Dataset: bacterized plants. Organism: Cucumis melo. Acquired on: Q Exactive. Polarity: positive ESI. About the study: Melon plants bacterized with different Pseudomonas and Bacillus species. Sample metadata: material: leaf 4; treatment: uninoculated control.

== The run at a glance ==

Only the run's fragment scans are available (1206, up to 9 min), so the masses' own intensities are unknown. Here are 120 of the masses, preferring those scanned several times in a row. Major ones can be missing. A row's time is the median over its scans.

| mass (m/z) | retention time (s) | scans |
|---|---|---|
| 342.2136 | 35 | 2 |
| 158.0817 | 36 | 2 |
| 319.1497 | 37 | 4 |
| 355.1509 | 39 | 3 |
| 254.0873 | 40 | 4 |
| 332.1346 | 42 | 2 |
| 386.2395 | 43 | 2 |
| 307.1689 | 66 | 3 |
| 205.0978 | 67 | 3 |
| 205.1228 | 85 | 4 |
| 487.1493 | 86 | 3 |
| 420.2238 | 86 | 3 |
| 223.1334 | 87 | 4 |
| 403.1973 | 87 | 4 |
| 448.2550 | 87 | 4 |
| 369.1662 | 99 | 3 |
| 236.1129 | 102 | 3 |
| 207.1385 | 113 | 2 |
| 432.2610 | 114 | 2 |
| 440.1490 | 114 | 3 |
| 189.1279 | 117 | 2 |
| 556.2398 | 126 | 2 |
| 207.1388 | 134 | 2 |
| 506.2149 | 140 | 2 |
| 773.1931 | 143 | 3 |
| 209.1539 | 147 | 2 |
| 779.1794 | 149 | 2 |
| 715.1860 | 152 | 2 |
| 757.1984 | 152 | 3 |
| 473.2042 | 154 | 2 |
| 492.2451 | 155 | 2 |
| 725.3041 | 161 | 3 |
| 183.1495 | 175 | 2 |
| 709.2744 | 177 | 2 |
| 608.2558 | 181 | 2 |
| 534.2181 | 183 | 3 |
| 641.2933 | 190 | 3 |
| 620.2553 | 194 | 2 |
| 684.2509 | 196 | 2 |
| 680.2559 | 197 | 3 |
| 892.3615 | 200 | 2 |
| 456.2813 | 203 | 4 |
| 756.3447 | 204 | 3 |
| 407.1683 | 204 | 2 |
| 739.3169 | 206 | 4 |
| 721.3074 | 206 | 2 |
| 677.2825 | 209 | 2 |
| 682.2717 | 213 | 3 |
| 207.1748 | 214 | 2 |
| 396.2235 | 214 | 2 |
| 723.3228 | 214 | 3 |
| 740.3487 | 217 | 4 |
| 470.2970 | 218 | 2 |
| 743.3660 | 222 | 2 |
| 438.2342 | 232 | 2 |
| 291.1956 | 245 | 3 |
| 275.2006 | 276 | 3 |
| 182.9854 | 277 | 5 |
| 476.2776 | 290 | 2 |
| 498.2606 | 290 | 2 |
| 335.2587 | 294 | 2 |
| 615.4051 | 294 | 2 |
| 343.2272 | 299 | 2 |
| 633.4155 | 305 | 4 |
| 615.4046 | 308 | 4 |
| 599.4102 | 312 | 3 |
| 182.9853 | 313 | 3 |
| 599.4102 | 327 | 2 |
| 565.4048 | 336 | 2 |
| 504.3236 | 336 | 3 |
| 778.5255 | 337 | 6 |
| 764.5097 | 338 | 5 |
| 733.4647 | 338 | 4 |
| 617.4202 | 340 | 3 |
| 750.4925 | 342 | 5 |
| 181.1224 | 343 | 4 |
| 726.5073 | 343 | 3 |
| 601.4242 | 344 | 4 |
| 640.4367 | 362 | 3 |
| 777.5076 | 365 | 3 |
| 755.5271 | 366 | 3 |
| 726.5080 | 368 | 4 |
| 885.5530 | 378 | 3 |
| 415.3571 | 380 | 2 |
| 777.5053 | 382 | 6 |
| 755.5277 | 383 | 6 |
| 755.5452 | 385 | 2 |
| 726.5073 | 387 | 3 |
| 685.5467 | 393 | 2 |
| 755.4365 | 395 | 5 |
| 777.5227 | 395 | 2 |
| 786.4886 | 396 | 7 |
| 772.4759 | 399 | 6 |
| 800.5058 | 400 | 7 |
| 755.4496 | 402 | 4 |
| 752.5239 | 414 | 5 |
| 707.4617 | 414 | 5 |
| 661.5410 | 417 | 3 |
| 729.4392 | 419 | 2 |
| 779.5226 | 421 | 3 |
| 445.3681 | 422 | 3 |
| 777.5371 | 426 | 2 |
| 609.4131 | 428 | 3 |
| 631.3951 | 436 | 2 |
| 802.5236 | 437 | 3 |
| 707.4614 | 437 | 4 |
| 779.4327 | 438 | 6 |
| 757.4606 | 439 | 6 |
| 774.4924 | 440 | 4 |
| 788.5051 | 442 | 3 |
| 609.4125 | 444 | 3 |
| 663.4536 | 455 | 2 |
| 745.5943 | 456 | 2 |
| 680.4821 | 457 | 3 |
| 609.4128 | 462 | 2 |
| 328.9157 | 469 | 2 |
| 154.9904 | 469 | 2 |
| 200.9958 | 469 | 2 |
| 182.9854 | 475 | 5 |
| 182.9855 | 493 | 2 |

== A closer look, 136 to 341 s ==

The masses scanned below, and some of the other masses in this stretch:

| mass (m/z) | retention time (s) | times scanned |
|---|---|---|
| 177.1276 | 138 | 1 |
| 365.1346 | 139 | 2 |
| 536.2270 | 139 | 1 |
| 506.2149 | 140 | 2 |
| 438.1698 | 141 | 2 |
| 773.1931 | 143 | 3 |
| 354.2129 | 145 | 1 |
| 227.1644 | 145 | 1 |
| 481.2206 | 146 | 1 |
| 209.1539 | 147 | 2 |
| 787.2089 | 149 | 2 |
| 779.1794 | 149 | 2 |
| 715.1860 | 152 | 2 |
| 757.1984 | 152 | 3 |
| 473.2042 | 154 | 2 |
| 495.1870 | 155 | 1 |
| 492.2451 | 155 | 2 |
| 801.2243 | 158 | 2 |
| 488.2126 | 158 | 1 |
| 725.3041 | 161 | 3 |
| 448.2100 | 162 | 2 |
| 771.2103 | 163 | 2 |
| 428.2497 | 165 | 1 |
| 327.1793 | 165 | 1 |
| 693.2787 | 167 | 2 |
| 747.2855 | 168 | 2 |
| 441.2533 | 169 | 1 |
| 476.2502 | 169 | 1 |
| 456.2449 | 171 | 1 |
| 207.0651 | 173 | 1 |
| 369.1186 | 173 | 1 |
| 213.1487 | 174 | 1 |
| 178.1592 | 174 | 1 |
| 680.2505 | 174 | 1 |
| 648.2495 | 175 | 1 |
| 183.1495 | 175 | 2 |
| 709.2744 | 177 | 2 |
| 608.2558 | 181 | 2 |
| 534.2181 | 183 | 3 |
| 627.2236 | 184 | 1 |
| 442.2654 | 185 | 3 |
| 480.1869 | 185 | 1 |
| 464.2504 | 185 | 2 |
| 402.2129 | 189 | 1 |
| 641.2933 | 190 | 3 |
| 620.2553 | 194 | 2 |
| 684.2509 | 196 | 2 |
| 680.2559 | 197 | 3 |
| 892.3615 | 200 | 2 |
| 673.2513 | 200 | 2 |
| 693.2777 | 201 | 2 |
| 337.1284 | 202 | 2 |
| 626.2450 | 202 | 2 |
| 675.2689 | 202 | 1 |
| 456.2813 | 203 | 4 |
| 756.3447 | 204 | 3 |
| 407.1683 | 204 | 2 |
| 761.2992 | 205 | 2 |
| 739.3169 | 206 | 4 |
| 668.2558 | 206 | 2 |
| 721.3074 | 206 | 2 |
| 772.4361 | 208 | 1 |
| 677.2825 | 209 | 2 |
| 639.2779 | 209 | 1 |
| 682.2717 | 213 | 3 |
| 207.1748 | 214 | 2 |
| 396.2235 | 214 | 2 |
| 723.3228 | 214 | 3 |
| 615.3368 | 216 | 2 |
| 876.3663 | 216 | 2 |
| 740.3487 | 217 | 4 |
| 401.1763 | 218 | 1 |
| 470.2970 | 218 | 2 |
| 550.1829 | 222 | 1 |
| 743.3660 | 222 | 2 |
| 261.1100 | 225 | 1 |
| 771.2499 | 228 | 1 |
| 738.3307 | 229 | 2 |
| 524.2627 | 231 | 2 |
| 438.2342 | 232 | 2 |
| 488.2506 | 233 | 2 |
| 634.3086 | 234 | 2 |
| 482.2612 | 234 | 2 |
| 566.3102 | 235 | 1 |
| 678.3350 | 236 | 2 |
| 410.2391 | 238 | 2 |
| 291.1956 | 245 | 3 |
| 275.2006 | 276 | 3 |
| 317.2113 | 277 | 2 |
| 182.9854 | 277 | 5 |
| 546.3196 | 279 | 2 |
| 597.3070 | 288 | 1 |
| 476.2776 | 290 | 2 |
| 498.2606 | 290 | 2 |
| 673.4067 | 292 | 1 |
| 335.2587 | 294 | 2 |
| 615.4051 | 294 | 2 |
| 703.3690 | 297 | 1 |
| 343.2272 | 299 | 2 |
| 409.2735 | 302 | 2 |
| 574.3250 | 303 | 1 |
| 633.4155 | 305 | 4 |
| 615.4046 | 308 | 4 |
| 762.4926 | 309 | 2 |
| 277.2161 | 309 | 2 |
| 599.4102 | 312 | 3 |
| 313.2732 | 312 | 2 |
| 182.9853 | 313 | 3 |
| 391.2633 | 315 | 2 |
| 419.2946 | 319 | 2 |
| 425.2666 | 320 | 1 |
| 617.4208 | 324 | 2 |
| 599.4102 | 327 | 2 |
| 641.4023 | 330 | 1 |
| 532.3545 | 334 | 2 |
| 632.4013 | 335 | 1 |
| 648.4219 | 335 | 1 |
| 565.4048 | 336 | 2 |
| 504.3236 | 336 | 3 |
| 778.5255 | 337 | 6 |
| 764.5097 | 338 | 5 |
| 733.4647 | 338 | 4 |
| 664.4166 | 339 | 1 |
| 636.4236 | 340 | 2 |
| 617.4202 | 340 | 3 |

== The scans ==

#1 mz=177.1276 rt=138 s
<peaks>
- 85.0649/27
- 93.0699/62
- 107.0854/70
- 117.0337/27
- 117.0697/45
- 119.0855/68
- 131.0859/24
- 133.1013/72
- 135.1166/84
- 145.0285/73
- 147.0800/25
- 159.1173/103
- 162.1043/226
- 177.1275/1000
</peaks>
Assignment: The ion is C12H17O+. Estimated probability 0.99.
Assigned peaks:
- 85.0649: C5H9O+ loss of C7H8
- 93.0699: C7H9+ loss of C5H8O
- 107.0854: C8H11+ loss of C4H6O
- 117.0697: C9H9+ loss of C3H8O
- 119.0855: C9H11+ loss of C3H6O
- 131.0859: C10H11+ loss of C2H6O
- 133.1013: C10H13+ loss of C2H4O
- 135.1166: C10H15+ loss of C2H2O
- 147.0800: C10H11O+ loss of C2H6
- 159.1173: C12H15+ loss of H2O
- 162.1043: C11H14O+•
- 177.1275: precursor

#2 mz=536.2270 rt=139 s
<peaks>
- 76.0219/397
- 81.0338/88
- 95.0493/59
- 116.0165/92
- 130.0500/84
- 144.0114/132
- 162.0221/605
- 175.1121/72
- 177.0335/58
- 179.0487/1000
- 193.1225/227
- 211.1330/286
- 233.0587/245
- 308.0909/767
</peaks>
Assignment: Likely formula C22H37N3O10S ([M+H]+, ion C22H38N3O10S+). Estimated probability 0.98.
Assigned peaks:
- 76.0219: C2H6NS+
- 81.0338: C5H5O+
- 95.0493: C6H7O+
- 116.0165: C4H6NOS+
- 130.0500: C5H8NO3+
- 144.0114: C5H6NO2S+
- 162.0221: C5H8NO3S+
- 175.1121: C12H15O+
- 193.1225: C12H17O2+
- 211.1330: C12H19O3+
- 233.0587: C8H13N2O4S+
- 308.0909: C10H18N3O6S+

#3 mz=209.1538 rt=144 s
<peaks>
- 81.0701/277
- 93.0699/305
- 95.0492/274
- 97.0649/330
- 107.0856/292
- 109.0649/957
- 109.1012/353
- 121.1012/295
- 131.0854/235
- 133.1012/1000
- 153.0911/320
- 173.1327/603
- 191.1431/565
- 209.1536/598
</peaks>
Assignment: The ion is C13H21O2+. Estimated probability 1.00.
Assigned peaks:
- 81.0701: C6H9+
- 93.0699: C7H9+
- 95.0492: C6H7O+
- 97.0649: C6H9O+
- 107.0856: C8H11+
- 109.0649: C7H9O+
- 109.1012: C8H13+
- 121.1012: C9H13+ loss of C4H8O2
- 131.0854: C10H11+
- 133.1012: C10H13+ loss of C3H8O2
- 153.0911: C9H13O2+ loss of C4H8
- 173.1327: C13H17+ loss of 2 H2O
- 191.1431: C13H19O+ loss of H2O
- 209.1536: precursor

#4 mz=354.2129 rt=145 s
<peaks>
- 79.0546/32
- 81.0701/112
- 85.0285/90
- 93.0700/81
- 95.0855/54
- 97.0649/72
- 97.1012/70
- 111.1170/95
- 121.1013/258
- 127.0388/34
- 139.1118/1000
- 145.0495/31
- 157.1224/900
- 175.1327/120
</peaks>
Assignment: Likely formula C15H28O8 ([M+NH4]+, ion C15H32NO8+). Estimated probability 0.98.
Assigned peaks:
- 81.0701: C6H9+
- 85.0285: C4H5O2+
- 93.0700: C7H9+
- 95.0855: C7H11+
- 97.0649: C6H9O+
- 97.1012: C7H13+
- 111.1170: C8H15+
- 121.1013: C9H13+
- 139.1118: C9H15O+
- 157.1224: C9H17O2+
- 175.1327: C9H19O3+

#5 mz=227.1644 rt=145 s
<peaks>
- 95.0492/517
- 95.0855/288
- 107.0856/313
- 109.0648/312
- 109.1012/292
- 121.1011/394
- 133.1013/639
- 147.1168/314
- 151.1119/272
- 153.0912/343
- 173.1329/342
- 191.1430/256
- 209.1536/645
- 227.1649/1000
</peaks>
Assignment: The ion is C13H23O3+. Estimated probability 1.00.
Assigned peaks:
- 95.0492: C6H7O+
- 95.0855: C7H11+
- 107.0856: C8H11+
- 109.0648: C7H9O+
- 109.1012: C8H13+
- 121.1011: C9H13+
- 133.1013: C10H13+
- 147.1168: C11H15+
- 151.1119: C10H15O+ loss of C3H8O2
- 153.0912: C9H13O2+ loss of C4H10O
- 173.1329: C13H17+ loss of 3 H2O
- 191.1430: C13H19O+ loss of 2 H2O
- 209.1536: C13H21O2+ loss of H2O
- 227.1649: precursor

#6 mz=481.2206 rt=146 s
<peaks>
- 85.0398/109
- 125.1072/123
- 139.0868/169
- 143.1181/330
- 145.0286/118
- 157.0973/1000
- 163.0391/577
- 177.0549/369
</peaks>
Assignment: Small ions: 157.0973 C7H13N2O2+, 143.1181 C7H15N2O+, 139.0868 C7H11N2O+, 125.1072 C7H13N2+, 85.0398 C3H5N2O+.

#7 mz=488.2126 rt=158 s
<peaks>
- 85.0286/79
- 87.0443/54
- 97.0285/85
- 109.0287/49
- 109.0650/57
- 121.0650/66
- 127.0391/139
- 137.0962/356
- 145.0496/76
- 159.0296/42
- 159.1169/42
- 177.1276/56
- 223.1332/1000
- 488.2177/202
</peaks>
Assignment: Likely formula C22H30O11 ([M+NH4]+, ion C22H34NO11+). Estimated probability 0.97.
Assigned peaks:
- 85.0286: C4H5O2+
- 87.0443: C4H7O2+
- 97.0285: C5H5O2+
- 109.0287: C6H5O2+
- 109.0650: C7H9O+
- 121.0650: C8H9O+
- 127.0391: C6H7O3+
- 137.0962: C9H13O+
- 145.0496: C6H9O4+
- 159.0296: C6H7O5+
- 159.1169: C12H15+
- 177.1276: C12H17O+
- 223.1332: C13H19O3+
- 488.2177: precursor

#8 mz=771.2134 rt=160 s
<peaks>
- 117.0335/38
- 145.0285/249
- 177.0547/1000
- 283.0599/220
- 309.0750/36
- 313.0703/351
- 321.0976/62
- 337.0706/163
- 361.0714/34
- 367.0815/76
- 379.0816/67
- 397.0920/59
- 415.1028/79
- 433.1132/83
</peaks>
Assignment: The ion is C37H39O18+. Estimated probability 1.00.
Assigned peaks:
- 145.0285: C9H5O2+
- 177.0547: C10H9O3+
- 283.0599: C16H11O5+
- 313.0703: C17H13O6+
- 321.0976: C16H17O7+
- 337.0706: C19H13O6+
- 367.0815: C20H15O7+
- 379.0816: C21H15O7+
- 397.0920: C21H17O8+
- 415.1028: C21H19O9+
- 433.1132: C21H21O10+

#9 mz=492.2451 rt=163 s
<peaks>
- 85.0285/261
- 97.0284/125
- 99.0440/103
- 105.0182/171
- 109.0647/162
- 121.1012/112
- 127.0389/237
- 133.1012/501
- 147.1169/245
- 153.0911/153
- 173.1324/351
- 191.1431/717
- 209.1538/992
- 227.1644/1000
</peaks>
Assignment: Likely formula C22H34O11 ([M+NH4]+, ion C22H38NO11+). Estimated probability 0.99.
Assigned peaks:
- 85.0285: C4H5O2+
- 97.0284: C5H5O2+
- 99.0440: C5H7O2+
- 105.0182: C3H5O4+
- 109.0647: C7H9O+
- 121.1012: C9H13+
- 127.0389: C6H7O3+
- 133.1012: C10H13+
- 147.1169: C11H15+
- 153.0911: C9H13O2+
- 173.1324: C13H17+
- 191.1431: C13H19O+
- 209.1538: C13H21O2+
- 227.1644: C13H23O3+

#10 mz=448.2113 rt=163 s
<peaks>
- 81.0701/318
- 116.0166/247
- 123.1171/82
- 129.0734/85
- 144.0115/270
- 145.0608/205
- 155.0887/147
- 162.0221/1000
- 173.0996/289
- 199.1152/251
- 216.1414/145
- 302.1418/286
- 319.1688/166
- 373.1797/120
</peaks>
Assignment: Likely formula C19H33N3O7S ([M+H]+, ion C19H34N3O7S+). Estimated probability 0.99. Class: Carboxylic acids and derivatives.
Candidates for C19H33N3O7S [M+H]+, with the chance of each:
- CCCCCCC(CC=O)SCC(NC(=O)CCC(N)C(=O)O)C(=O)NCC(=O)O 0.43
- something else 0.57
Assigned peaks:
- 81.0701: C6H9+
- 116.0166: C4H6NOS+
- 123.1171: C9H15+
- 129.0734: C7H13S+
- 144.0115: C5H6NO2S+
- 145.0608: C5H9N2O3+
- 155.0887: C9H15S+
- 162.0221: C5H8NO3S+
- 173.0996: C9H17OS+
- 199.1152: C11H19OS+
- 216.1414: C11H22NOS+
- 302.1418: C14H24NO4S+
- 319.1688: C14H27N2O4S+
- 373.1797: C17H29N2O5S+ loss of C2H5NO2

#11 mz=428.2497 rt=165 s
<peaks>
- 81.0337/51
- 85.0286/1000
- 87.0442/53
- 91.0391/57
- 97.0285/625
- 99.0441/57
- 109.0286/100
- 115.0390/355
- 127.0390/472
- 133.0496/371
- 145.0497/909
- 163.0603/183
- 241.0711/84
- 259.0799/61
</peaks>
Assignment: Likely formula C18H34O10 ([M+NH4]+, ion C18H38NO10+). Estimated probability 1.00.
Assigned peaks:
- 81.0337: C5H5O+
- 85.0286: C4H5O2+
- 87.0442: C4H7O2+
- 91.0391: C3H7O3+
- 97.0285: C5H5O2+
- 99.0441: C5H7O2+
- 109.0286: C6H5O2+
- 115.0390: C5H7O3+
- 127.0390: C6H7O3+
- 133.0496: C5H9O4+
- 145.0497: C6H9O4+
- 163.0603: C6H11O5+

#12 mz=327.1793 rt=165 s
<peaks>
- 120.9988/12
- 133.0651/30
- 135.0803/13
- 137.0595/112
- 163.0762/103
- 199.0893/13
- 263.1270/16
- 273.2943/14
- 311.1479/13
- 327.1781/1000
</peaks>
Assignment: Ranked ion formulas (unconfirmed): C17H27O6+ 0.21.

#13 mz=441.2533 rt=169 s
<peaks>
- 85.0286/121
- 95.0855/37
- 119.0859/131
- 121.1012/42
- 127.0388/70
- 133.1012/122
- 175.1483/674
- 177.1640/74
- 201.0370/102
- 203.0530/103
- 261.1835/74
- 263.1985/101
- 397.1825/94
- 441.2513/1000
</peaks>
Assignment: Small ions: 133.1012 C10H13+, 121.1012 C9H13+, 119.0859 C9H11+, 95.0855 C7H11+, 85.0286 C4H5O2+. Ranked ion formulas (unconfirmed): C21H37N4O4S+ 0.15.

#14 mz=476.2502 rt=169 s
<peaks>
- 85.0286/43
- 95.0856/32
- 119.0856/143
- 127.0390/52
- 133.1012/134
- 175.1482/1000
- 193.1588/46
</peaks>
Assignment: Likely formula C22H34O10 ([M+NH4]+, ion C22H38NO10+). Estimated probability 0.95.
Candidates for C22H34O10 [M+NH4]+, with the chance of each:
- CC1=CC(=O)CC(C)(C)C1CCC(C)OC1OC(COC(=O)CC(=O)O)C(O)C(O)C1O 0.26
- something else 0.74
Assigned peaks:
- 85.0286: C4H5O2+
- 119.0856: C9H11+
- 127.0390: C6H7O3+
- 133.1012: C10H13+
- 175.1482: C13H19+
- 193.1588: C13H21O+

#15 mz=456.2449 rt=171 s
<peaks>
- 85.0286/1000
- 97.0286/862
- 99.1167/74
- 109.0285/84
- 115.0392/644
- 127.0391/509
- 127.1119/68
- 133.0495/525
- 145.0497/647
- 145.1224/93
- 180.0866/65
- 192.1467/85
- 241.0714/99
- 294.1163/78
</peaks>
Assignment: Likely formula C19H34O11 ([M+NH4]+, ion C19H38NO11+). Estimated probability 0.98.
Assigned peaks:
- 85.0286: C4H5O2+
- 97.0286: C5H5O2+
- 99.1167: C7H15+
- 109.0285: C6H5O2+
- 115.0392: C5H7O3+
- 127.0391: C6H7O3+
- 127.1119: C8H15O+
- 133.0495: C5H9O4+
- 145.0497: C6H9O4+
- 145.1224: C8H17O2+
- 180.0866: C6H14NO5+
- 241.0714: C11H13O6+

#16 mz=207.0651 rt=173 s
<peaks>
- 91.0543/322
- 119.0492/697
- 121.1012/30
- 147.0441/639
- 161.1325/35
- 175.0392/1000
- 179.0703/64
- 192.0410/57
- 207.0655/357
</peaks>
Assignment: The ion is C11H11O4+. May be an in-source fragment. Estimated probability 1.00.
Assigned peaks:
- 91.0543: C7H7+
- 119.0492: C8H7O+ loss of C3H4O3
- 147.0441: C9H7O2+ loss of C2H4O2
- 175.0392: C10H7O3+ loss of CH4O
- 179.0703: C10H11O3+ loss of CO
- 207.0655: precursor

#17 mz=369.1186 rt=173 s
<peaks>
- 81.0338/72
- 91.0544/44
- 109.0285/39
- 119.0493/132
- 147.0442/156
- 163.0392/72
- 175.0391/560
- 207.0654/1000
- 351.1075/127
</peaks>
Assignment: The ion is C17H21O9+. Estimated probability 1.00. Class: Cinnamic acids and derivatives.
Assigned peaks:
- 81.0338: C5H5O+
- 91.0544: C7H7+
- 119.0493: C8H7O+
- 147.0442: C9H7O2+
- 163.0392: C9H7O3+
- 175.0391: C10H7O3+
- 207.0654: C11H11O4+
- 351.1075: C17H19O8+ loss of H2O

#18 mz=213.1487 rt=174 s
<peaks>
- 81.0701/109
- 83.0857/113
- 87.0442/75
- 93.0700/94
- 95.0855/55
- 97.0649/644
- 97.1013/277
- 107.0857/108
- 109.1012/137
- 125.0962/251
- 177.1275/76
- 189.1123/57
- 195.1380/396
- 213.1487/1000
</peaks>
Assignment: The ion is C12H21O3+. Estimated probability 1.00.
Assigned peaks:
- 81.0701: C6H9+
- 83.0857: C6H11+
- 87.0442: C4H7O2+
- 93.0700: C7H9+
- 95.0855: C7H11+
- 97.0649: C6H9O+
- 97.1013: C7H13+
- 107.0857: C8H11+
- 109.1012: C8H13+
- 125.0962: C8H13O+ loss of C4H8O2
- 177.1275: C12H17O+ loss of 2 H2O
- 195.1380: C12H19O2+ loss of H2O
- 213.1487: precursor

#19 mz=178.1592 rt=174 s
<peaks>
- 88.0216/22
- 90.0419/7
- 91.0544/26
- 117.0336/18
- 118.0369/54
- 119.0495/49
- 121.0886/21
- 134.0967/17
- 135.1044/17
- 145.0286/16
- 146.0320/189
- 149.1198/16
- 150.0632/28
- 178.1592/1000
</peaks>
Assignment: The ion is C12H20N+. This scan alone may not settle the call.

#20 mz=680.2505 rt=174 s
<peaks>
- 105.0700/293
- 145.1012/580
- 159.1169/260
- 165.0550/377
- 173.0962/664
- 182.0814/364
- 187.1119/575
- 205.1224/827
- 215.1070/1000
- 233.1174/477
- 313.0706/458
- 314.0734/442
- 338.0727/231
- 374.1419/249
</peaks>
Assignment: Small ions: 159.1169 C12H15+, 145.1012 C11H13+, 105.0700 C8H9+. Ranked ion formulas (unconfirmed): C27H42N3O17+ 0.14.

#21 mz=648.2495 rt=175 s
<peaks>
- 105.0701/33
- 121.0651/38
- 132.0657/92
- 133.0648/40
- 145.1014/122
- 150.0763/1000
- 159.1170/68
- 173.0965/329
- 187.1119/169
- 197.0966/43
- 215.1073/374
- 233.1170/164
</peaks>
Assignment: Ranked ion formulas (unconfirmed): C28H42NO16+ 0.84. If right, neutral C28H38O16, [M+NH4]+. Assuming C28H42NO16+: fragment formulas: 233.1170 C14H17O3+, 215.1073 C14H15O2+, 197.0966 C14H13O+, 187.1119 C13H15O+, 173.0965 C12H13O+, 159.1170 C12H15+, 150.0763 C5H12NO4+, 145.1014 C11H13+, 133.0648 C9H9O+.

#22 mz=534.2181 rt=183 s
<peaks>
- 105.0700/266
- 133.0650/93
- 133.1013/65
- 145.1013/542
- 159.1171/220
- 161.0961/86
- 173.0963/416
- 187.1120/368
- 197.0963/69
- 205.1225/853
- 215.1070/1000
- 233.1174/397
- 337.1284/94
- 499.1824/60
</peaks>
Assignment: Likely formula C23H32O13 ([M+NH4]+, ion C23H36NO13+). Estimated probability 0.98.
Assigned peaks:
- 105.0700: C8H9+
- 133.0650: C9H9O+
- 133.1013: C10H13+
- 145.1013: C11H13+
- 159.1171: C12H15+
- 161.0961: C11H13O+
- 173.0963: C12H13O+
- 187.1120: C13H15O+
- 197.0963: C14H13O+
- 205.1225: C13H17O2+
- 215.1070: C14H15O2+
- 233.1174: C14H17O3+
- 337.1284: C17H21O7+
- 499.1824: C23H31O12+ loss of H2O + NH3

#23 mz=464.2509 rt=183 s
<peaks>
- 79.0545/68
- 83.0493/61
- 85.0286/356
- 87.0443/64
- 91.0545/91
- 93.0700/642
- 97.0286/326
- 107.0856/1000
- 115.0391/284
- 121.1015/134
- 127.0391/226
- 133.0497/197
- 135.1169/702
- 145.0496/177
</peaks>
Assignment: Level 3: C21H34O10 | [M+NH4]+ | CC1(C)C2CC=C(COC3OC(COC4OCC(O)(CO)C4O)C(O)C(O)C3O)C1C2 or isomer.
Assigned peaks:
- 79.0545: C6H7+
- 85.0286: C4H5O2+
- 87.0443: C4H7O2+
- 91.0545: C7H7+
- 93.0700: C7H9+
- 97.0286: C5H5O2+
- 107.0856: C8H11+
- 115.0391: C5H7O3+
- 127.0391: C6H7O3+
- 133.0497: C5H9O4+
- 135.1169: C10H15+
- 145.0496: C6H9O4+

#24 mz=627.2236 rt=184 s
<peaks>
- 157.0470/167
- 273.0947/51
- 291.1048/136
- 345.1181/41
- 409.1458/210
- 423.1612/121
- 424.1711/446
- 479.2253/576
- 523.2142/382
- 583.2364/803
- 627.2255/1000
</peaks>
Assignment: Ranked ion formulas (unconfirmed): C27H40NaO15+ 0.15.

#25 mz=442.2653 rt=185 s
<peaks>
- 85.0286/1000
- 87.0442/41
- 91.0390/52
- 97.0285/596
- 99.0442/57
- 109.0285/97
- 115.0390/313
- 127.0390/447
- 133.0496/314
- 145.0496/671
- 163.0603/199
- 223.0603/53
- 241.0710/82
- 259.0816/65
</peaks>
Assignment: C19H36O10, seen as [M+NH4]+. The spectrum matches 2-octoxy-6-[[(2S,3R,4S,5R)-3,4,5-trihydroxyoxan-2-yl]oxymethyl]oxane-3,4,5-triol, CCCCCCCCOC1OC(COC2OCC(O)C(O)C2O)C(O)C(O)C1O (MSI level 2). A positional isomer or stereoisomer could give the same spectrum.
Assigned peaks:
- 85.0286: C4H5O2+
- 87.0442: C4H7O2+
- 91.0390: C3H7O3+
- 97.0285: C5H5O2+
- 99.0442: C5H7O2+
- 109.0285: C6H5O2+
- 115.0390: C5H7O3+
- 127.0390: C6H7O3+
- 133.0496: C5H9O4+
- 145.0496: C6H9O4+
- 163.0603: C6H11O5+
- 223.0603: C11H11O5+
- 241.0710: C11H13O6+

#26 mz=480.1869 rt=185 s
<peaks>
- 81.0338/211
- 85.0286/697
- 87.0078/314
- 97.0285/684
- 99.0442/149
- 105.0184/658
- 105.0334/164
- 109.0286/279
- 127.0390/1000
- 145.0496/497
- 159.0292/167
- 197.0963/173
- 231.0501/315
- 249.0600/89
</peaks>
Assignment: Likely formula C23H26O10 ([M+NH4]+, ion C23H30NO10+). Estimated probability 0.97.
Candidates for C23H26O10 [M+NH4]+, with the chance of each:
- O=C(O)CC(=O)OCC1OC(OC(c2ccccc2)C(O)c2ccccc2)C(O)C(O)C1O (in silico) 0.16
- something else 0.84
Assigned peaks:
- 81.0338: C5H5O+
- 85.0286: C4H5O2+
- 87.0078: C3H3O3+
- 97.0285: C5H5O2+
- 99.0442: C5H7O2+
- 105.0184: C3H5O4+
- 105.0334: C7H5O+
- 109.0286: C6H5O2+
- 127.0390: C6H7O3+
- 145.0496: C6H9O4+
- 159.0292: C6H7O5+
- 197.0963: C14H13O+
- 231.0501: C9H11O7+
- 249.0600: C9H13O8+

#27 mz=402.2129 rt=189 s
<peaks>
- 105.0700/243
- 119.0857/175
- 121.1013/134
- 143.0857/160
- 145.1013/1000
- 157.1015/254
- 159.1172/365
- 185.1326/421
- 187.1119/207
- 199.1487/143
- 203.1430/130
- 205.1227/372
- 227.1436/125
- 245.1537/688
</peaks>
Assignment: Likely formula C19H28O8 ([M+NH4]+, ion C19H32NO8+). Estimated probability 0.97.
Assigned peaks:
- 105.0700: C8H9+
- 119.0857: C9H11+
- 121.1013: C9H13+
- 143.0857: C11H11+
- 145.1013: C11H13+
- 157.1015: C12H13+
- 159.1172: C12H15+
- 185.1326: C14H17+
- 187.1119: C13H15O+
- 199.1487: C15H19+
- 203.1430: C14H19O+
- 205.1227: C13H17O2+
- 227.1436: C16H19O+
- 245.1537: C16H21O2+

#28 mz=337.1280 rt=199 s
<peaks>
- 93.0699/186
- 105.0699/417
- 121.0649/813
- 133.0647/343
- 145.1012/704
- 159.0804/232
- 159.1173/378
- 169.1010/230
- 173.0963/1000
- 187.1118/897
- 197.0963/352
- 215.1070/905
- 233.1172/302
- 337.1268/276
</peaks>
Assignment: Likely formula C17H20O7 ([M+H]+, ion C17H21O7+). Estimated probability 0.81.
Assigned peaks:
- 93.0699: C7H9+
- 105.0699: C8H9+
- 121.0649: C8H9O+
- 133.0647: C9H9O+
- 145.1012: C11H13+
- 159.0804: C11H11O+
- 159.1173: C12H15+
- 169.1010: C13H13+
- 173.0963: C12H13O+
- 187.1118: C13H15O+
- 197.0963: C14H13O+
- 215.1070: C14H15O2+
- 233.1172: C14H17O3+
- 337.1268: precursor

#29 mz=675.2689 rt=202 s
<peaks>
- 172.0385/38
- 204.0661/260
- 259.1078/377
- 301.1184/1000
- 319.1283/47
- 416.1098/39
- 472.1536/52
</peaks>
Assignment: Tentative composition C35H39N4O10+. This scan alone may not settle the call. Estimated probability 0.59.
Assigned peaks:
- 204.0661: C11H10NO3+
- 259.1078: C14H15N2O3+
- 301.1184: C16H17N2O4+
- 319.1283: C16H19N2O5+

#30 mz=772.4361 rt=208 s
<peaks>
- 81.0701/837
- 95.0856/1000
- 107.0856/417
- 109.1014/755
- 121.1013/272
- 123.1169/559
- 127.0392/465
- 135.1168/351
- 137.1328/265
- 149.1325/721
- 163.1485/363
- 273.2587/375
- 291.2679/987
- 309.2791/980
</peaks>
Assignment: Small ions: 163.1485 C12H19+, 149.1325 C11H17+, 137.1328 C10H17+, 135.1168 C10H15+, 127.0392 C6H7O3+, 123.1169 C9H15+, 121.1013 C9H13+, 109.1014 C8H13+, 107.0856 C8H11+, 95.0856 C7H11+, 81.0701 C6H9+.

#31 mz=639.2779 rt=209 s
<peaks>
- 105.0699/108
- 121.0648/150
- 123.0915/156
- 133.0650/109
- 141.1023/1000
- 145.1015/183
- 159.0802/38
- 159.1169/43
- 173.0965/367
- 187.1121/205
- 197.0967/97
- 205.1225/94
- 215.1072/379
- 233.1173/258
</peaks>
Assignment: Small ions: 145.1015 C11H13+, 141.1023 C7H13N2O+, 123.0915 C7H11N2+, 121.0648 C8H9O+, 105.0699 C8H9+.

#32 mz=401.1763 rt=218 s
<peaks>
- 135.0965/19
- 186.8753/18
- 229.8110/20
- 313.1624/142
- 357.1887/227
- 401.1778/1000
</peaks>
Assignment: Likely formula C17H30O9 ([M+Na]+, ion C17H30NaO9+). Another ion of the same compound would help confirm this. Estimated probability 0.76.
Assigned peaks:
- 313.1624: C14H26NaO6+ loss of C3H4O3
- 357.1887: C16H30NaO7+ loss of CO2
- 401.1778: precursor

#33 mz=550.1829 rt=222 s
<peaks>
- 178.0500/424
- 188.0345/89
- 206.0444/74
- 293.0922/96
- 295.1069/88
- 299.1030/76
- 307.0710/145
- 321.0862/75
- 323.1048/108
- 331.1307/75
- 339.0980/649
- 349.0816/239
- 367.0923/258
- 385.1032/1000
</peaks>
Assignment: Likely formula C28H27N3O9 ([M+H]+, ion C28H28N3O9+). Estimated probability 0.79.
Assigned peaks:
- 178.0500: C9H8NO3+
- 188.0345: C10H6NO3+
- 206.0444: C10H8NO4+
- 293.0922: C17H13N2O3+
- 295.1069: C17H15N2O3+
- 299.1030: C16H15N2O4+
- 307.0710: C17H11N2O4+
- 321.0862: C18H13N2O4+
- 323.1048: C21H13N3O+•
- 339.0980: C18H15N2O5+
- 349.0816: C19H13N2O5+
- 367.0923: C19H15N2O6+
- 385.1032: C19H17N2O7+

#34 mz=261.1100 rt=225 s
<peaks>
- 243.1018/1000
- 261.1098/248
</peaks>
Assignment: The ion is C13H18NaO4+. Another ion of the same compound would help confirm this.

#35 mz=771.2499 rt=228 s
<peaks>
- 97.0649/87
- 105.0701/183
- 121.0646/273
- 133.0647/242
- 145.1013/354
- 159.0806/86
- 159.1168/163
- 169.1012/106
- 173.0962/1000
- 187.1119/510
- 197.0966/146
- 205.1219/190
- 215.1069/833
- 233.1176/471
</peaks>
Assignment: Small ions: 169.1012 C13H13+, 159.1168 C12H15+, 145.1013 C11H13+, 105.0701 C8H9+, 97.0649 C6H9O+.

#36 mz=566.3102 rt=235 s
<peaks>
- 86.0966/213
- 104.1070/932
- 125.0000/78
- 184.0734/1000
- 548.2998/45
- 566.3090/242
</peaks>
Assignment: Tentative composition C26H49NO10P+. Estimated probability 0.63.
Assigned peaks:
- 86.0966: C5H12N+
- 104.1070: C5H14NO+
- 125.0000: C2H6O4P+
- 184.0734: C5H15NO4P+
- 548.2998: C26H47NO9P+ loss of H2O
- 566.3090: precursor

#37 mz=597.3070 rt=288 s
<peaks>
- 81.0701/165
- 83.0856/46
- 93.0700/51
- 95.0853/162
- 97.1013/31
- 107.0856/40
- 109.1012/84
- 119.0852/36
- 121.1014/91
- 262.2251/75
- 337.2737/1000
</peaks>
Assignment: A weak lead: LPI 18:2, C27H49O12P, [M+H]+. Estimated probability 0.65.
Assigned peaks:
- 81.0701: C6H9+
- 83.0856: C6H11+
- 93.0700: C7H9+
- 95.0853: C7H11+
- 107.0856: C8H11+
- 109.1012: C8H13+
- 121.1014: C9H13+
- 337.2737: C21H37O3+

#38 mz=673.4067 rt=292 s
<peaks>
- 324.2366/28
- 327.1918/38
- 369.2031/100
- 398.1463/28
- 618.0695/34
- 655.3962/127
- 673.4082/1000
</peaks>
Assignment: Neutral losses: H2O to 655.3962.

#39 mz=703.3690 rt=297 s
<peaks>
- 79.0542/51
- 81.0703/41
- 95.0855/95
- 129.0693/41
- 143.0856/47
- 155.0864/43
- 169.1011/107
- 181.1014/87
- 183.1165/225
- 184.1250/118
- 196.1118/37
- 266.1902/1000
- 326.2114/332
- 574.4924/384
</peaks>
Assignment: Small ions: 169.1011 C13H13+, 95.0855 C7H11+, 79.0542 C6H7+.

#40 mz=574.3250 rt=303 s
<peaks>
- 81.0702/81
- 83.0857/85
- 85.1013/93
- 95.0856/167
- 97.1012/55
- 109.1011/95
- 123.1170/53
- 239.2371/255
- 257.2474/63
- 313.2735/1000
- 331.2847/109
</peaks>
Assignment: A weak lead: SQMG 16:0, C25H48O11S, [M+NH4]+. Estimated probability 0.59.
Assigned peaks:
- 81.0702: C6H9+
- 83.0857: C6H11+
- 85.1013: C6H13+
- 95.0856: C7H11+
- 97.1012: C7H13+
- 109.1011: C8H13+
- 123.1170: C9H15+
- 239.2371: C16H31O+
- 257.2474: C16H33O2+
- 313.2735: C19H37O3+
- 331.2847: C19H39O4+

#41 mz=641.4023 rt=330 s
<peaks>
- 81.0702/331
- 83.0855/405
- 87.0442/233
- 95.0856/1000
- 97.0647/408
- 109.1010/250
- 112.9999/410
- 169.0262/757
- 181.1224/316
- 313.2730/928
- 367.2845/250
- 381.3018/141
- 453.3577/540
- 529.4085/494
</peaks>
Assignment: Small ions: 109.1010 C8H13+, 97.0647 C6H9O+, 95.0856 C7H11+, 87.0442 C4H7O2+, 83.0855 C6H11+, 81.0702 C6H9+. Ranked ion formulas (unconfirmed): C31H62O11P+ 0.30; C36H58NaO8+ 0.10.

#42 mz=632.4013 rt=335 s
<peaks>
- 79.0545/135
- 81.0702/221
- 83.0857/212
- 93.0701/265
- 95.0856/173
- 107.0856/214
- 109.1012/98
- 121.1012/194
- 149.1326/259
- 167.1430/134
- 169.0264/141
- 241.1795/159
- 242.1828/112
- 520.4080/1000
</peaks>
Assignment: Small ions: 167.1430 C11H19O+, 149.1326 C11H17+, 121.1012 C9H13+, 109.1012 C8H13+, 107.0856 C8H11+, 95.0856 C7H11+, 93.0701 C7H9+, 83.0857 C6H11+, 81.0702 C6H9+, 79.0545 C6H7+.

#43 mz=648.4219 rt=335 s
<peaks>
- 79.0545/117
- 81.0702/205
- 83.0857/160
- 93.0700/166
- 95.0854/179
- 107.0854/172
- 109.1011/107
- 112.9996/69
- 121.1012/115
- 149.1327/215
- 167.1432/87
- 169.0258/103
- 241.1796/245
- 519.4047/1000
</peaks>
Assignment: Small ions: 167.1432 C11H19O+, 149.1327 C11H17+, 121.1012 C9H13+, 109.1011 C8H13+, 107.0854 C8H11+, 95.0854 C7H11+, 93.0700 C7H9+, 83.0857 C6H11+, 81.0702 C6H9+, 79.0545 C6H7+. Ranked ion formulas (unconfirmed): C33H63NO9P+ 0.23.

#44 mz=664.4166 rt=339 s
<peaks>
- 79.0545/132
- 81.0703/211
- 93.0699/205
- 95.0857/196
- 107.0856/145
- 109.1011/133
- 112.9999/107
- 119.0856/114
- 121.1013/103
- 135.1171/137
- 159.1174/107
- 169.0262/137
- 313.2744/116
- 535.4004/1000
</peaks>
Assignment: Small ions: 159.1174 C12H15+, 135.1171 C10H15+, 121.1013 C9H13+, 119.0856 C9H11+, 109.1011 C8H13+, 107.0856 C8H11+, 95.0857 C7H11+, 93.0699 C7H9+, 81.0703 C6H9+, 79.0545 C6H7+. Ranked ion formulas (unconfirmed): C33H63NO10P+ 0.20.

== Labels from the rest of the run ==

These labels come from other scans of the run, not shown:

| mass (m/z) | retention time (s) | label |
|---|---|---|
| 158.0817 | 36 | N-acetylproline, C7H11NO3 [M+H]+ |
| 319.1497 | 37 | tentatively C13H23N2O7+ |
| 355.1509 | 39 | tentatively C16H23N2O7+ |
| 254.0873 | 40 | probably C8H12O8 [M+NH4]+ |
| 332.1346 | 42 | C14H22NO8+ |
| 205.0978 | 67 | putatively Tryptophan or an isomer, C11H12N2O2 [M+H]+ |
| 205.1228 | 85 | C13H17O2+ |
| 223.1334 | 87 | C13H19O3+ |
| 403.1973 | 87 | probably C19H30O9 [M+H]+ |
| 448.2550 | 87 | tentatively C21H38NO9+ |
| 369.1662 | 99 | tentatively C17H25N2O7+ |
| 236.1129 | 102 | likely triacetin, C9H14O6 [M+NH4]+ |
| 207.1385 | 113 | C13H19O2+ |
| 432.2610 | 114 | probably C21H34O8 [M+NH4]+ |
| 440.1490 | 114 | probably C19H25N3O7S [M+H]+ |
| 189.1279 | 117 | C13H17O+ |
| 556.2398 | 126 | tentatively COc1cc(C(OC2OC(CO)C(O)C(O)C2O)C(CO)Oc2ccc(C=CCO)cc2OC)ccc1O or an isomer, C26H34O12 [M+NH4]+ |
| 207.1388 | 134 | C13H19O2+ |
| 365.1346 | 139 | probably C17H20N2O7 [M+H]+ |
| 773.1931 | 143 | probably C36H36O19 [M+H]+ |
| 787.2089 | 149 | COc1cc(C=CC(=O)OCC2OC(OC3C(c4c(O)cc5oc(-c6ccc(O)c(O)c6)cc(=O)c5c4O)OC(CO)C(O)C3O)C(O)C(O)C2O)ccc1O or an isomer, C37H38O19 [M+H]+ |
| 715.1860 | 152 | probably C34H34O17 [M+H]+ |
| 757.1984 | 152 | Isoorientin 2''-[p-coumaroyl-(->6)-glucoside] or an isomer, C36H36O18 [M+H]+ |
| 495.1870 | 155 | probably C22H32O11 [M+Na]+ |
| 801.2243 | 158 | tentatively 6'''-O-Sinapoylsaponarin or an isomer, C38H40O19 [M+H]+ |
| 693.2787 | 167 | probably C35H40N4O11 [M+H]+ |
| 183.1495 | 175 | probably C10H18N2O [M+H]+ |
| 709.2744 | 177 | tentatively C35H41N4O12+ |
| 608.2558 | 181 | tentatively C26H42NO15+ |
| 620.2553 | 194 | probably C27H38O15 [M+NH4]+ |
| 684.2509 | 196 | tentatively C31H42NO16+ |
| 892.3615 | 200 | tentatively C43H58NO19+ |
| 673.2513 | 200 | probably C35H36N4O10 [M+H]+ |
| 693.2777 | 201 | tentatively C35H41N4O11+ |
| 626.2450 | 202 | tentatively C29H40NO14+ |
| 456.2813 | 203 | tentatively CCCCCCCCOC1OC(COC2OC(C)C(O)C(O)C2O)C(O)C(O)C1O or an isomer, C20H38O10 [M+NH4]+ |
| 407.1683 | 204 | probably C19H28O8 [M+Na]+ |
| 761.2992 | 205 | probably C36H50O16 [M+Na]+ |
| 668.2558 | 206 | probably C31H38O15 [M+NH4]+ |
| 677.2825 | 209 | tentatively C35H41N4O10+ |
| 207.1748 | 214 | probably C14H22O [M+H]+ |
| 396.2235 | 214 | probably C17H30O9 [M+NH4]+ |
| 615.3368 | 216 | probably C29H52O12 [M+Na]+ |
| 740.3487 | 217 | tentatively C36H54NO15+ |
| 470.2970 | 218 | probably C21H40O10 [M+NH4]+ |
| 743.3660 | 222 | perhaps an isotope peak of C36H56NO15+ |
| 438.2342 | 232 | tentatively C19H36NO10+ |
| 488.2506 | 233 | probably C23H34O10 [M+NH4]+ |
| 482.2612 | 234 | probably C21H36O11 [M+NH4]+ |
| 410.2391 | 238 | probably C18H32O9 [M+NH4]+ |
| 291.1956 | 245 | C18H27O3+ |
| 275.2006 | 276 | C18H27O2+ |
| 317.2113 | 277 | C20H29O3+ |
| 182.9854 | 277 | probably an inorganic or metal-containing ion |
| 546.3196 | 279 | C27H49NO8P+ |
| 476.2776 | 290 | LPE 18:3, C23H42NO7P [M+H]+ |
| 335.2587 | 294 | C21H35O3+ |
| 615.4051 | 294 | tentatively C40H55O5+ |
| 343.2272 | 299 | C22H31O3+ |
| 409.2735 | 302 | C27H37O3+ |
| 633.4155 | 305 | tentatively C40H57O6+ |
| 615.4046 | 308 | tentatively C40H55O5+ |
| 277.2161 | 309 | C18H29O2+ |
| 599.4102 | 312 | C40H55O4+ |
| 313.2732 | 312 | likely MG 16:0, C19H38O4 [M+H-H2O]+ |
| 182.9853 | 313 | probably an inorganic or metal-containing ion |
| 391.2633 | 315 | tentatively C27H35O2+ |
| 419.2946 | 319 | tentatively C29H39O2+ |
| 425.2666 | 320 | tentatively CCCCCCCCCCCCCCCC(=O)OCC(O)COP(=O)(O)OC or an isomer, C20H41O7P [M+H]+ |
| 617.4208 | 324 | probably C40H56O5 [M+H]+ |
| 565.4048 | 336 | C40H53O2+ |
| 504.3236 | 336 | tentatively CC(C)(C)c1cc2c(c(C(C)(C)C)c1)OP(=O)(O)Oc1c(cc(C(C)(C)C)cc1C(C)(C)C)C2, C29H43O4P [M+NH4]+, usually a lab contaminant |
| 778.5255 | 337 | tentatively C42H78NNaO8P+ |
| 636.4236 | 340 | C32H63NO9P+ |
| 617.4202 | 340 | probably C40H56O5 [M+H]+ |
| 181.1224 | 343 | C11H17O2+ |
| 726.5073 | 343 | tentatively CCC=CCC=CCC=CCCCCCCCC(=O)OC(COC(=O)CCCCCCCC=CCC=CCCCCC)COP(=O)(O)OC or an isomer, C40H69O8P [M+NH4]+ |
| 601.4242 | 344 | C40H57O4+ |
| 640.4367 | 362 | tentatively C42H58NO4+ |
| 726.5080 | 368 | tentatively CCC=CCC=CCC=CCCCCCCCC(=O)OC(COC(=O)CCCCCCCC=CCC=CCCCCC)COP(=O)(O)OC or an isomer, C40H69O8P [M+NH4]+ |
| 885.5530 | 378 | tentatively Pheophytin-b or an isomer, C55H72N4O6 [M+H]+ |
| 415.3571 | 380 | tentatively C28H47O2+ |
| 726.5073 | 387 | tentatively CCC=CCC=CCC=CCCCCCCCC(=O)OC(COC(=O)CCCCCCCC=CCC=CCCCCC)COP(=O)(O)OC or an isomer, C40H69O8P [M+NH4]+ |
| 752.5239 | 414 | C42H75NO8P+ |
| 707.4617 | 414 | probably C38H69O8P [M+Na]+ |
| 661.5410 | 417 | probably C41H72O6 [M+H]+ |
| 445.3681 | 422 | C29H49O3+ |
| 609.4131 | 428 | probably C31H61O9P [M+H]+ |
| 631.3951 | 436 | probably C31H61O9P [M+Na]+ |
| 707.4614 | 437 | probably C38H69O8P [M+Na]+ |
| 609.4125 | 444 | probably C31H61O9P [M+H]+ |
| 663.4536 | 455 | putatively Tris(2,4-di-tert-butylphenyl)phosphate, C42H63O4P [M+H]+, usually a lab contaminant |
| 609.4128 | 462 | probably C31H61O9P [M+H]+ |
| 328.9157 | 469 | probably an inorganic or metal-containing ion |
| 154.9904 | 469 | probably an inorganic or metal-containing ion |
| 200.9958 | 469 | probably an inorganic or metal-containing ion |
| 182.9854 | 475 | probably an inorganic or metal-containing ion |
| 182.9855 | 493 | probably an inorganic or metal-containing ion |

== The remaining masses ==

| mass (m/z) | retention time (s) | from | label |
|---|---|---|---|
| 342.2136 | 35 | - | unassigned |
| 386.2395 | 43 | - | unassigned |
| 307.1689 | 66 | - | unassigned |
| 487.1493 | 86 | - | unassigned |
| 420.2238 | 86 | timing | probably [M+NH4]+ of the molecule that gives 403.1973 (C19H30O9) |
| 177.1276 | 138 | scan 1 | C12H17O+ |
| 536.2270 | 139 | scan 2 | probably C22H37N3O10S [M+H]+ |
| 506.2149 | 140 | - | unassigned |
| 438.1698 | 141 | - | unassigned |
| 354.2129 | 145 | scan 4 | probably C15H28O8 [M+NH4]+ |
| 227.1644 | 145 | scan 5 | C13H23O3+ |
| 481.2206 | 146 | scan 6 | unassigned |
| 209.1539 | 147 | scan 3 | C13H21O2+ |
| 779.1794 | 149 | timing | probably [M+Na]+ of the molecule that gives 757.1984 (C36H36O18) |
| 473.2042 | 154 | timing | probably [M+H]+ of the molecule that gives 495.1870 (C22H32O11) |
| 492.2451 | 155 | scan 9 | probably C22H34O11 [M+NH4]+ |
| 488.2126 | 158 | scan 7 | probably C22H30O11 [M+NH4]+ |
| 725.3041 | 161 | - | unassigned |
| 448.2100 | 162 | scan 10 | probably C19H33N3O7S [M+H]+ |
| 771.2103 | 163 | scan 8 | C37H39O18+ |
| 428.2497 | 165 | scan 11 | probably C18H34O10 [M+NH4]+ |
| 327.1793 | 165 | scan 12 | unassigned |
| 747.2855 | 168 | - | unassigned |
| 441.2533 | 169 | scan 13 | unassigned |
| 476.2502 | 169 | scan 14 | probably C22H34O10 [M+NH4]+ |
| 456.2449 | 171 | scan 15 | probably C19H34O11 [M+NH4]+ |
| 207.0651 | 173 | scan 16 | C11H11O4+ |
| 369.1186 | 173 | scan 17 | C17H21O9+ |
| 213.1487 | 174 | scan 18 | C12H21O3+ |
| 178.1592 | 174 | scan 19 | probably C12H20N+ |
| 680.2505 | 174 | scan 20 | unassigned |
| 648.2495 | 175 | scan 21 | unassigned |
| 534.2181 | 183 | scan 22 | probably C23H32O13 [M+NH4]+ |
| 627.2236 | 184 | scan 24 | unassigned |
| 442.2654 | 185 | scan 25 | putatively 2-octoxy-6-[[(2S,3R,4S,5R)-3,4,5-trihydroxyoxan-2-yl]oxymethyl]oxane-3,4,5-triol or an isomer, C19H36O10 [M+NH4]+ |
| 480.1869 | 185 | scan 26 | probably C23H26O10 [M+NH4]+ |
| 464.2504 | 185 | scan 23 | tentatively CC1(C)C2CC=C(COC3OC(COC4OCC(O)(CO)C4O)C(O)C(O)C3O)C1C2 or an isomer, C21H34O10 [M+NH4]+ |
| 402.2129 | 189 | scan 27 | probably C19H28O8 [M+NH4]+ |
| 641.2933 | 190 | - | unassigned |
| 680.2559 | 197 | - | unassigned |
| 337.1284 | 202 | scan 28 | probably C17H20O7 [M+H]+ |
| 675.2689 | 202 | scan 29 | tentatively C35H39N4O10+ |
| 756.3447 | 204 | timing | probably [M+NH4]+ of the molecule that gives 761.2992 (C36H50O16) |
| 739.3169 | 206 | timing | probably [M+H]+ of the molecule that gives 761.2992 (C36H50O16) |
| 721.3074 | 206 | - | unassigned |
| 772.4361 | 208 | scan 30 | unassigned |
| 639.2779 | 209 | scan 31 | unassigned |
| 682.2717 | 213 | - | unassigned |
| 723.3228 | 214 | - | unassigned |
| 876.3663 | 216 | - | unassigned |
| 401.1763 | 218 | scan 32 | probably C17H30O9 [M+Na]+ |
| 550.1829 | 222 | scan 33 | probably C28H27N3O9 [M+H]+ |
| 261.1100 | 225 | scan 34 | probably C13H18NaO4+ |
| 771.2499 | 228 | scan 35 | unassigned |
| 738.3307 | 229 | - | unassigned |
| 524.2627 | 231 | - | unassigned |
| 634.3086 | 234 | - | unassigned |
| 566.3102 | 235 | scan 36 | tentatively C26H49NO10P+ |
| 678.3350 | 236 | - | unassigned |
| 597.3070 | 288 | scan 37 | tentatively LPI 18:2, C27H49O12P [M+H]+ |
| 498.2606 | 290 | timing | probably [M+Na]+ of the molecule that gives 476.2776 (LPE 18:3) |
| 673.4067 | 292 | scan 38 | unassigned |
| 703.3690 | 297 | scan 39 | unassigned |
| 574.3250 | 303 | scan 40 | tentatively SQMG 16:0, C25H48O11S [M+NH4]+ |
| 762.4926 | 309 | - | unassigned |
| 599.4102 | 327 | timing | probably [M+H-H2O]+ of the molecule that gives 617.4208 (C40H56O5) |
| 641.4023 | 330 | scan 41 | unassigned |
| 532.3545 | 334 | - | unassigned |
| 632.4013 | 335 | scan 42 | unassigned |
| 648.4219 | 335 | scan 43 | unassigned |
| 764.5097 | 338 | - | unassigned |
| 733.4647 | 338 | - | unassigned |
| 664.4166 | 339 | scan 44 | unassigned |
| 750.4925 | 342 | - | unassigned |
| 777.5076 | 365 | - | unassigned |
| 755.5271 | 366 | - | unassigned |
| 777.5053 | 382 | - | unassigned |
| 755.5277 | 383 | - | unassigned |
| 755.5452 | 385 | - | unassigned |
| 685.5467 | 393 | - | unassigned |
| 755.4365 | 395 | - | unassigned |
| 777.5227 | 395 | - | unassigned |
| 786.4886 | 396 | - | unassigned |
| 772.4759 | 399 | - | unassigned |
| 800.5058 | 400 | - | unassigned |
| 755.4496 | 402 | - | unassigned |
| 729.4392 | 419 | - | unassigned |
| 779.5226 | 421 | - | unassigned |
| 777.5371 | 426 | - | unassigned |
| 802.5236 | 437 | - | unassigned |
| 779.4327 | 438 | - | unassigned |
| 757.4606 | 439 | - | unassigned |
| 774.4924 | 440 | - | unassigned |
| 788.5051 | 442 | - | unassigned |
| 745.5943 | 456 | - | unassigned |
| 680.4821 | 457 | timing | probably [M+NH4]+ of the molecule that gives 663.4536 (putatively Tris(2,4-di-tert-butylphenyl)phosphate), usually a lab contaminant |

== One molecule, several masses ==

- At 87 s, 2 masses probably come from one molecule, C19H30O9: 403.1973 [M+H]+ and 420.2238 [M+NH4]+.
- At 152 s, 2 masses probably come from one molecule, Isoorientin 2''-[p-coumaroyl-(->6)-glucoside] or an isomer (C36H36O18): 757.1984 [M+H]+ and 779.1794 [M+Na]+.
- At 155 s, 2 masses probably come from one molecule, C22H32O11: 495.1870 [M+Na]+ and 473.2042 [M+H]+.
- At 205 s, 3 masses probably come from one molecule, C36H50O16: 761.2992 [M+Na]+, 739.3169 [M+H]+ and 756.3447 [M+NH4]+.
- At 290 s, 2 masses probably come from one molecule, LPE 18:3 (C23H42NO7P): 476.2776 [M+H]+ and 498.2606 [M+Na]+.
- At 324 s, 2 masses probably come from one molecule, C40H56O5: 617.4208 [M+H]+ and 599.4102 [M+H-H2O]+.
- At 455 s, 2 masses probably come from one molecule, putatively Tris(2,4-di-tert-butylphenyl)phosphate (C42H63O4P), usually a lab contaminant: 663.4536 [M+H]+ and 680.4821 [M+NH4]+.